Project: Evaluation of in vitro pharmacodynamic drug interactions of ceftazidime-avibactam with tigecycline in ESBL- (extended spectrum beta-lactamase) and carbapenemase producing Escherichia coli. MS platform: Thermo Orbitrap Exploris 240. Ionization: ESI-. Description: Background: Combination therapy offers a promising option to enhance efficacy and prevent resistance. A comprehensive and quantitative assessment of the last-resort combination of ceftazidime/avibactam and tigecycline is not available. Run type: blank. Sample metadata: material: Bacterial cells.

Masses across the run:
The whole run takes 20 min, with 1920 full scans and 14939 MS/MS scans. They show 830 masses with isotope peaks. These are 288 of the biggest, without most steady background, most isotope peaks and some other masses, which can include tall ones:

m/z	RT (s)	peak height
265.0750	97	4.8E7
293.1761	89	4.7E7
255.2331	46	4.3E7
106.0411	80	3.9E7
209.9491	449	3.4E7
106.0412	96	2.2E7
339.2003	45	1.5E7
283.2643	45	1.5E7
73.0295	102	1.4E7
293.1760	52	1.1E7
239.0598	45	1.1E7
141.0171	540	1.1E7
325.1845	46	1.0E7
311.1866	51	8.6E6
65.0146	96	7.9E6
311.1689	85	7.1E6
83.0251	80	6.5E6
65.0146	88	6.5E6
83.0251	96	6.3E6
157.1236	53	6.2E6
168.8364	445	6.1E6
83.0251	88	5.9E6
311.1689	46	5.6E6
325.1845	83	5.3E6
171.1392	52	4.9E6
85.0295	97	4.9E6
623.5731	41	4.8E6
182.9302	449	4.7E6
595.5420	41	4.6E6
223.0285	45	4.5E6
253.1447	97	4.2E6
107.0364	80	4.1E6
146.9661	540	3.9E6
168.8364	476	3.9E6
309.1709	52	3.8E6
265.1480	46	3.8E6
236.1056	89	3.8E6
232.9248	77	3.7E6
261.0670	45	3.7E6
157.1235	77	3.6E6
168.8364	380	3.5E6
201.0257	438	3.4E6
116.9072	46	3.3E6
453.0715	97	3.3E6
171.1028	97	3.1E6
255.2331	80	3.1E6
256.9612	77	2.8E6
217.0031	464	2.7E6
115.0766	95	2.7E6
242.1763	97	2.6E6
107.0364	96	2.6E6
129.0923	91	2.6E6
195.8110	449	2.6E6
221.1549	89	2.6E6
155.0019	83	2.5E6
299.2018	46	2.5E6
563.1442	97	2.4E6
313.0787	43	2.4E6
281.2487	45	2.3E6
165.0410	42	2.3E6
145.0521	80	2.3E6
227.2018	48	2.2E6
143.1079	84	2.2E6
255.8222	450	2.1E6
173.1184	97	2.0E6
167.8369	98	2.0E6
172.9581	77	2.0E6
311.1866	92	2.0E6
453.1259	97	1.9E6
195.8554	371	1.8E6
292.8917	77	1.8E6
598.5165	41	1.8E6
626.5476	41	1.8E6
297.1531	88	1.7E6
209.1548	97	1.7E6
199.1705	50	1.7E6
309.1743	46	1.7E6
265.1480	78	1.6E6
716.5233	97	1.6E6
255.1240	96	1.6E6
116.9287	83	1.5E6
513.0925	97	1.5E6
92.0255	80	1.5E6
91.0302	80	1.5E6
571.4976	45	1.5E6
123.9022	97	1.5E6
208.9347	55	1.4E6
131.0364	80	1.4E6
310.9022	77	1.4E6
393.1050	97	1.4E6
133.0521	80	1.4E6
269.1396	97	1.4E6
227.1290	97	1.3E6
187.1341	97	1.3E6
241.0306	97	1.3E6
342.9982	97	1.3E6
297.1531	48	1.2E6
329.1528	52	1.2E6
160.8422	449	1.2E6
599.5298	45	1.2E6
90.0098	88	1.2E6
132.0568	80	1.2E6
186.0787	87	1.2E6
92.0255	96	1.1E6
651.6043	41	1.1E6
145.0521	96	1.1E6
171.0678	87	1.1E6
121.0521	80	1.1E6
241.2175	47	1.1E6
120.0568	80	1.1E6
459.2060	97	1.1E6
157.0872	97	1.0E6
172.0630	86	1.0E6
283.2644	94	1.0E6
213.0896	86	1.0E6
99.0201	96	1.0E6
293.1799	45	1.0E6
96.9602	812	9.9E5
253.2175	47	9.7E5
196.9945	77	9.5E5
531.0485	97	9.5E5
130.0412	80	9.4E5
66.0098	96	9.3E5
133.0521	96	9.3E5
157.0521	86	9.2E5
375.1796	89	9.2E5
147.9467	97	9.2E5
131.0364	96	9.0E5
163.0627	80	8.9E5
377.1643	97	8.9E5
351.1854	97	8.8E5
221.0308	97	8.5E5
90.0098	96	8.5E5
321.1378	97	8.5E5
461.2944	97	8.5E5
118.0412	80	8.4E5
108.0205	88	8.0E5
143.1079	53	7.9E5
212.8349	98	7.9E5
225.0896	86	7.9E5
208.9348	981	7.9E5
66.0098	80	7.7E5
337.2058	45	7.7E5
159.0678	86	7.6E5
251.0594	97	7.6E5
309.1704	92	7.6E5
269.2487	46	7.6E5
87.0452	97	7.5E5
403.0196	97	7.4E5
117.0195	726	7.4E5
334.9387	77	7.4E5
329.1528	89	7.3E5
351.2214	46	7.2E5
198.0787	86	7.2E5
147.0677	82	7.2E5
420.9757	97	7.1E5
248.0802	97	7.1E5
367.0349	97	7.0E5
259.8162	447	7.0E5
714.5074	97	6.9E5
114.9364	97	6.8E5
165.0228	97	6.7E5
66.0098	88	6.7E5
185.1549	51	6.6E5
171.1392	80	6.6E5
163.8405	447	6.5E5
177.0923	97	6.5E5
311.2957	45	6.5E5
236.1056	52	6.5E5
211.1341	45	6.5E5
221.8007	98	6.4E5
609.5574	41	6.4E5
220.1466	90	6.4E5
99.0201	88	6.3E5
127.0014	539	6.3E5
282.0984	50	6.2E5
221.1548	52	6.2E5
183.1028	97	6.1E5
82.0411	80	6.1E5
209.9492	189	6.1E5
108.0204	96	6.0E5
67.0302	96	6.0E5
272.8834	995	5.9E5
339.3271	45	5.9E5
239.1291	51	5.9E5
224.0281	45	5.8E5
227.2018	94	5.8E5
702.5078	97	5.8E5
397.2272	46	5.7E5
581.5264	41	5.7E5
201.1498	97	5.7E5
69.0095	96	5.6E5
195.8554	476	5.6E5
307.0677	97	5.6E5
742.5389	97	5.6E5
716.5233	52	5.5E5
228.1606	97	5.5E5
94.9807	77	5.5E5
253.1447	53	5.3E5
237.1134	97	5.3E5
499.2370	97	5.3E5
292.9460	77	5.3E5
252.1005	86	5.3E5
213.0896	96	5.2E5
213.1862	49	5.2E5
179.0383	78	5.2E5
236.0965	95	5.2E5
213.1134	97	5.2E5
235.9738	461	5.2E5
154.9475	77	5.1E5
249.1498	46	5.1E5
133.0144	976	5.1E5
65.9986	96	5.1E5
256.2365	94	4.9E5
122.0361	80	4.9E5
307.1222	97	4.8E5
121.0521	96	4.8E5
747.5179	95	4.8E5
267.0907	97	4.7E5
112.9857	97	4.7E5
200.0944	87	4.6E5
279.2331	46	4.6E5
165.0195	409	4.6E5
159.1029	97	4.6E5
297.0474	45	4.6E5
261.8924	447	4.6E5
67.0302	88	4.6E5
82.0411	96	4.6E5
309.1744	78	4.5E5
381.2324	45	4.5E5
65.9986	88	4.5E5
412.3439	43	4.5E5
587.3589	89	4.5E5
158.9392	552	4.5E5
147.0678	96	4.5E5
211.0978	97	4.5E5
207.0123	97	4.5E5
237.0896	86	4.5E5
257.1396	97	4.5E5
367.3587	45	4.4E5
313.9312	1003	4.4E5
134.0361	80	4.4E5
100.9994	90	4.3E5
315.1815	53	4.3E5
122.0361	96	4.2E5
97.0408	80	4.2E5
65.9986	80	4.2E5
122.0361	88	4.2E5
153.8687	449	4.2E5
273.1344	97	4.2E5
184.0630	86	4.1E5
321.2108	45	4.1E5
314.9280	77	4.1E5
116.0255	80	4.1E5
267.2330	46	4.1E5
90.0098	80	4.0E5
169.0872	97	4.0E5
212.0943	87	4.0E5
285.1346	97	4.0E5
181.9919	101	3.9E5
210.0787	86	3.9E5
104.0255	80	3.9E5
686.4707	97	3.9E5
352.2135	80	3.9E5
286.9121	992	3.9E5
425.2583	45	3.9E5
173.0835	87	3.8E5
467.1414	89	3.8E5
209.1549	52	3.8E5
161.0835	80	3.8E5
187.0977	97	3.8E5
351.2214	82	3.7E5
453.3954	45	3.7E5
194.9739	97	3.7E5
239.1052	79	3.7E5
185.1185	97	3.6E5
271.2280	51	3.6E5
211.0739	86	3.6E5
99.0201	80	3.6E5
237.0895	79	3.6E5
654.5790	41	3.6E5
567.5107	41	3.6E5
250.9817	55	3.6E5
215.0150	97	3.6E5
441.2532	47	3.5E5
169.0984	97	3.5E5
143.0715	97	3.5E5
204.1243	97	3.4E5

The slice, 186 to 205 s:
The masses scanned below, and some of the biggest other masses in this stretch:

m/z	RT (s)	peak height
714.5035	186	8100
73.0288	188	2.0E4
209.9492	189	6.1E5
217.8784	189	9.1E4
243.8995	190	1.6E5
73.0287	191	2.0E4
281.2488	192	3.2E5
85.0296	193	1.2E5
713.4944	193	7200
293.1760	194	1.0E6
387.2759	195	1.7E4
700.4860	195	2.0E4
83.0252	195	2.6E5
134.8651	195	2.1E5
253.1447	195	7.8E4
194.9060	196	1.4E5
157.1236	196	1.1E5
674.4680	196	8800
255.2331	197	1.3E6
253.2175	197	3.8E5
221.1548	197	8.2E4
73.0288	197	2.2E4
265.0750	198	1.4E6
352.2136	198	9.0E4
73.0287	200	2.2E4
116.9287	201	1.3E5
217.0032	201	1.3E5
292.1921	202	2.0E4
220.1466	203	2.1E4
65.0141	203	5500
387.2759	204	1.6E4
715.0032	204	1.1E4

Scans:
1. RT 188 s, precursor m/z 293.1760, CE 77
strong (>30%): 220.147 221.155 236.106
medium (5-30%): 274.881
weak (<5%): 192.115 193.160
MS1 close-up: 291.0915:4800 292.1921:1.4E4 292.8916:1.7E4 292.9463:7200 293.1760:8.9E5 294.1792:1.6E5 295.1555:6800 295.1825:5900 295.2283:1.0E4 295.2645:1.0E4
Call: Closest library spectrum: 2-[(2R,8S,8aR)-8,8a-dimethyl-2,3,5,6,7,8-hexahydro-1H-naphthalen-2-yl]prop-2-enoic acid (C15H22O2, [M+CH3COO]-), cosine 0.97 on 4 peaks; too weak to name it. Candidate ion formulas, none certain: C17H25O4-, score 0.86. Assuming C17H25O4-: peaks explained: 221.155 C14H21O2-, 193.160 C13H21O-.

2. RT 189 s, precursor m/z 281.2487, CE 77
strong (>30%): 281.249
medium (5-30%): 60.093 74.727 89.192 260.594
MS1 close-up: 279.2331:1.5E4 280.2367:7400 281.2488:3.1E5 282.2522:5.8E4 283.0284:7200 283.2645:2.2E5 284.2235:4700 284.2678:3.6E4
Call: The ion is C18H33O2-. A better scan would help confirm this.

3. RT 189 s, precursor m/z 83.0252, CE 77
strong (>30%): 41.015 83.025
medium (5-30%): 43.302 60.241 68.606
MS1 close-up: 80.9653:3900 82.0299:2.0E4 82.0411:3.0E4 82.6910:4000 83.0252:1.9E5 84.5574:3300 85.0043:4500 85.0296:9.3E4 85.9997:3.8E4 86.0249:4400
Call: C3H3N2O-; most likely C3H4N2O as [M-H]-. No structure assigned. A better scan would help confirm this.
Structure candidates for C3H4N2O [M-H]-, most likely first: N-cyanoacetamide, CC(=O)NC#N, p=0.33; not listed, p=0.67

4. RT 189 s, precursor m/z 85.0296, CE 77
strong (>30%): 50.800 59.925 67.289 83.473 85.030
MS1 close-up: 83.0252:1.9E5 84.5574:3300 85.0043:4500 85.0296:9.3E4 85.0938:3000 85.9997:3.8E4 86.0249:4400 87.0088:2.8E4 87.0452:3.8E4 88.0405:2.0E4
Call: The ion is C4H5O2-. A better scan would help confirm this. Some main peaks are unassigned, so the spectrum may be mixed.

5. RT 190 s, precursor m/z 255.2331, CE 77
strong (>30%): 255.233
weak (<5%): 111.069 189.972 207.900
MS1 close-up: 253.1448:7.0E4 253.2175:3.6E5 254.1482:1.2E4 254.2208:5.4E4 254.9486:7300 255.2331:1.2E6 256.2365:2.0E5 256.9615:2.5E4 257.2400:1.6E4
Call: The ion is C16H31O2-. A better scan would help confirm this.

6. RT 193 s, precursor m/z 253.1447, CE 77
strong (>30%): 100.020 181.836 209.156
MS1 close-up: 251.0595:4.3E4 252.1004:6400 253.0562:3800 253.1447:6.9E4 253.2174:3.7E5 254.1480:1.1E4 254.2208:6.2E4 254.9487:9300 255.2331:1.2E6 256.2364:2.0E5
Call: The ion is C14H21O4-. A better scan would help confirm this. The spectrum may be mixed.

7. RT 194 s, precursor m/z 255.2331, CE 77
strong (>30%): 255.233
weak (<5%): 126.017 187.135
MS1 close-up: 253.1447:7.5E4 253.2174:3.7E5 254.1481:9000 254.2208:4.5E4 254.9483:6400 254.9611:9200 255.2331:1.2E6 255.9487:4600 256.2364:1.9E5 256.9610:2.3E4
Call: The ion is C16H31O2-. A better scan would help confirm this.

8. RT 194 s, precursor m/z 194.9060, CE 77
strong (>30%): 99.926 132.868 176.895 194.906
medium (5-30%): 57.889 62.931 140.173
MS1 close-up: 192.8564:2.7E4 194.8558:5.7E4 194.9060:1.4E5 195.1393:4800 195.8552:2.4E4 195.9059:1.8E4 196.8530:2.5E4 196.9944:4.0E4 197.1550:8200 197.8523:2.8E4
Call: Likely inorganic or metal-containing ion. A better scan would help confirm this.

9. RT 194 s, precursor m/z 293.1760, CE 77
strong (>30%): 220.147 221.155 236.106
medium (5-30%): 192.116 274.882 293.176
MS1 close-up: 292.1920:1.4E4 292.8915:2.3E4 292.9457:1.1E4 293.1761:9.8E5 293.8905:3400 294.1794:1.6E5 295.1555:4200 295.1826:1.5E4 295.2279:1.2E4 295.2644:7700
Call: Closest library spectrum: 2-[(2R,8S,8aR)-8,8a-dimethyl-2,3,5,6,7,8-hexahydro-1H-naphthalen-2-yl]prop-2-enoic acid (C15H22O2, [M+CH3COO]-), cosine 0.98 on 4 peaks; too weak to name it. Candidate ion formulas, none certain: C17H25O4-, score 0.78.

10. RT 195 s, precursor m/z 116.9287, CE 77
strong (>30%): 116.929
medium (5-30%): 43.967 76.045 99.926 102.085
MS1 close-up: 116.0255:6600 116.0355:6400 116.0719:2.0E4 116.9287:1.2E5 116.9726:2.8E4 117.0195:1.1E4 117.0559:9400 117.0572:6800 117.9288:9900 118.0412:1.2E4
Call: Likely inorganic or metal-containing ion.

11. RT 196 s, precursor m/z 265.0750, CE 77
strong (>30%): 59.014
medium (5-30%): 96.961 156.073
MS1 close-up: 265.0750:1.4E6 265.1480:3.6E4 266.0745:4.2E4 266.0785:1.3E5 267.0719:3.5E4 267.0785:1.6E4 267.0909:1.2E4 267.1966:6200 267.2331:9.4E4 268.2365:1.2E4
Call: Tentative composition C10H17O6S-.
Fragment ions: 96.961 HO4S-; 59.014 C2H3O2-

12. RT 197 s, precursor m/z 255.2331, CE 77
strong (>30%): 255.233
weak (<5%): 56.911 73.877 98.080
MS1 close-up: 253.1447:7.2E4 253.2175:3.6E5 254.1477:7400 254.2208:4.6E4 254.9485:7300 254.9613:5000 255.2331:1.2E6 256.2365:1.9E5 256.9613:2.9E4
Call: The ion is C16H31O2-. A better scan would help confirm this.

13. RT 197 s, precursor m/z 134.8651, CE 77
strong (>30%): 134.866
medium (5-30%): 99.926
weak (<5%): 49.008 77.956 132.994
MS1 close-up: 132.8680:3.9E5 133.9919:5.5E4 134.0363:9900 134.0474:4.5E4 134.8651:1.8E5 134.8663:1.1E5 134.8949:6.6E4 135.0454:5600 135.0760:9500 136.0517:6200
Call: Likely inorganic or metal-containing ion. A better scan would help confirm this. The spectrum may be mixed.

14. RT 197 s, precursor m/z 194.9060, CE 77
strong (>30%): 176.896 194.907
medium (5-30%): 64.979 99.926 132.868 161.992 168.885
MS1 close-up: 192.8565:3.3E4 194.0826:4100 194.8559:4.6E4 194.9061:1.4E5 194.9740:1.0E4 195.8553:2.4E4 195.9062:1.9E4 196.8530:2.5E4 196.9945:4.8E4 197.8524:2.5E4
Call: Likely inorganic or metal-containing ion. A better scan would help confirm this.

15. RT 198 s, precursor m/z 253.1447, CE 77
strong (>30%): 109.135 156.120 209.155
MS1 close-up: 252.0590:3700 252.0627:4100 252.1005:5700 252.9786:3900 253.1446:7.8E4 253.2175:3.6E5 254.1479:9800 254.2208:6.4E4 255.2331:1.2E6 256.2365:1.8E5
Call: The ion is C14H21O4-. A better scan would help confirm this. The spectrum may be mixed.

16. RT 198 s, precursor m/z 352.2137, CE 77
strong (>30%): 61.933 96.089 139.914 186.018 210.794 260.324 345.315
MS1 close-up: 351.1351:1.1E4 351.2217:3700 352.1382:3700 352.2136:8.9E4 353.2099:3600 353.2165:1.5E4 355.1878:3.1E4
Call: Tentative composition C19H30NO5-. A better scan would help confirm this. Some main peaks are unassigned, so the spectrum may be mixed.

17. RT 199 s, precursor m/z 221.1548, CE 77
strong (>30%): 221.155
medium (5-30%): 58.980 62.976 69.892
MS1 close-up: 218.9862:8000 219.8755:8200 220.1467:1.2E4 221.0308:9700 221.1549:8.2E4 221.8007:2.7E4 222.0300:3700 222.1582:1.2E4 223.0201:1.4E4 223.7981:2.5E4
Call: The ion is C14H21O2-. May be an in-source fragment.

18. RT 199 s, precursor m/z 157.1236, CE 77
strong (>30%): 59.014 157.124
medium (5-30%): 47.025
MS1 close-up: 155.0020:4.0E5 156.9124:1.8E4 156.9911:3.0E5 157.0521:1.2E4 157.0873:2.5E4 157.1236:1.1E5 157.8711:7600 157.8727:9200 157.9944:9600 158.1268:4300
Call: C9H17O2-; most likely C9H18O2 as [M-H]-. No structure assigned. A better scan would help confirm this. The spectrum may be mixed.
Structure candidates for C9H18O2 [M-H]-, most likely first: Heptyl acetate, CCCCCCCOC(C)=O, p=0.26; not listed, p=0.74
Fragment ions: 157.124 precursor; 59.014 C2H3O2- (loss of C7H14)

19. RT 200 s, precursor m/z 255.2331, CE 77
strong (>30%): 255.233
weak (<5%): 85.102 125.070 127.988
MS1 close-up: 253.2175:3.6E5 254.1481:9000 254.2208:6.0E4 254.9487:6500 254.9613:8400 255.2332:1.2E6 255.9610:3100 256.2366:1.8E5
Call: The ion is C16H31O2-. A better scan would help confirm this.

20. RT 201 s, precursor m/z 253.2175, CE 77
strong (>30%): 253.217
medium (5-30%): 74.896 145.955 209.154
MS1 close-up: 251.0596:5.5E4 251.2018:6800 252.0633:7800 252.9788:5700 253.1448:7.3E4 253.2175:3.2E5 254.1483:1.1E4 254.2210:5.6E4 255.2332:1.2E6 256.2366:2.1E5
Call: The ion is C16H29O2-. A better scan would help confirm this.
Fragment ions: 253.217 precursor; 209.154 C13H21O2- (loss of C3H8)

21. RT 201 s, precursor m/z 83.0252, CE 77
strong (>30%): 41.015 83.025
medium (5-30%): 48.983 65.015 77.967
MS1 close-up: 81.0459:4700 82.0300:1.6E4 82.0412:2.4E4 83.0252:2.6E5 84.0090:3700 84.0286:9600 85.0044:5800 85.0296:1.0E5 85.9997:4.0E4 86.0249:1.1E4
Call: Tentative composition C3H3N2O-.
Fragment ions: 83.025 precursor; 65.015 C3HN2- (loss of H2O)

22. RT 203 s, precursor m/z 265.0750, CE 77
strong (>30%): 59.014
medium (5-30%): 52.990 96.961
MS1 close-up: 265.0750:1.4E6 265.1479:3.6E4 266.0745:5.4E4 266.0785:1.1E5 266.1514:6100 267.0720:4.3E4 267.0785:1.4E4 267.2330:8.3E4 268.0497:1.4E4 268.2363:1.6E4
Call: C10H17O6S-; most likely C10H18O6S as [M-H]-. No structure assigned.
Fragment ions: 96.961 HO4S-; 59.014 C2H3O2-

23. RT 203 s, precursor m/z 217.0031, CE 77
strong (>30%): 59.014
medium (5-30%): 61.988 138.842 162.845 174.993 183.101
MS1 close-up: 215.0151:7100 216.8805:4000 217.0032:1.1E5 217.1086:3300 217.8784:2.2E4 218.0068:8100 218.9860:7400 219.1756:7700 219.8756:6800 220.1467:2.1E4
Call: Candidate ion formulas, none certain: C4H11O6P2-, score 0.24; C5H5N4O4S-, score 0.19. Neutral losses: C2H2O to 174.993.

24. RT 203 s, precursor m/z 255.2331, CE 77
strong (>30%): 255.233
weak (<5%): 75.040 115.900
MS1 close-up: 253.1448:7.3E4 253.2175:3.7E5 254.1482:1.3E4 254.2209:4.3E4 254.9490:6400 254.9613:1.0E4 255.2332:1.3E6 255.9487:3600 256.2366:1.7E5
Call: The ion is C16H31O2-. A better scan would help confirm this.

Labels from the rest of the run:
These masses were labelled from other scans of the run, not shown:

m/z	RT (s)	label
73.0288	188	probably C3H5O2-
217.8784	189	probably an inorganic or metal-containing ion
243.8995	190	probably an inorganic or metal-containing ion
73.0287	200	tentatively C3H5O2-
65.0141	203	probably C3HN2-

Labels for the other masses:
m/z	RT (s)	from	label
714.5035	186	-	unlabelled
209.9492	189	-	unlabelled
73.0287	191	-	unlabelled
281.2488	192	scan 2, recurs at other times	probably C18H33O2- (perhaps background, or a peak's tail)
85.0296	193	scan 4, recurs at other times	probably C4H5O2- (the spectrum may be mixed) (perhaps background, or a peak's tail)
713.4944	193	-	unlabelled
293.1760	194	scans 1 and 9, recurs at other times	unlabelled (perhaps background, or a peak's tail)
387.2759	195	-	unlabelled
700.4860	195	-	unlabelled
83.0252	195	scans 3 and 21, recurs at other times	probably C3H4N2O [M-H]- (perhaps background, or a peak's tail)
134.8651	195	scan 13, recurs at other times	probably an inorganic or metal-containing ion (perhaps background, or a peak's tail)
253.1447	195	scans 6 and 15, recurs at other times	probably C14H21O4- (the spectrum may be mixed) (perhaps background, or a peak's tail)
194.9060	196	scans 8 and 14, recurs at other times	probably an inorganic or metal-containing ion (perhaps background, or a peak's tail)
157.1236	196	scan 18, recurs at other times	probably C9H18O2 [M-H]- (the spectrum may be mixed) (perhaps background, or a peak's tail)
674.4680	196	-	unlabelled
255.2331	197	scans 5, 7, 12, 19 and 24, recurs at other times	probably C16H31O2- (perhaps background, or a peak's tail)
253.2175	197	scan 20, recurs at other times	probably C16H29O2- (perhaps background, or a peak's tail)
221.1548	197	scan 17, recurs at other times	probably C14H21O2- (perhaps background, or a peak's tail)
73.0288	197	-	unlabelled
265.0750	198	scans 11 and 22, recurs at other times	probably C10H18O6S [M-H]- (perhaps background, or a peak's tail)
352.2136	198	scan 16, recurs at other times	tentatively C19H30NO5- (the spectrum may be mixed) (perhaps background, or a peak's tail)
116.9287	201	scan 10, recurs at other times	probably an inorganic or metal-containing ion (perhaps background, or a peak's tail)
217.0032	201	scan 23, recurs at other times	unlabelled (perhaps background, or a peak's tail)
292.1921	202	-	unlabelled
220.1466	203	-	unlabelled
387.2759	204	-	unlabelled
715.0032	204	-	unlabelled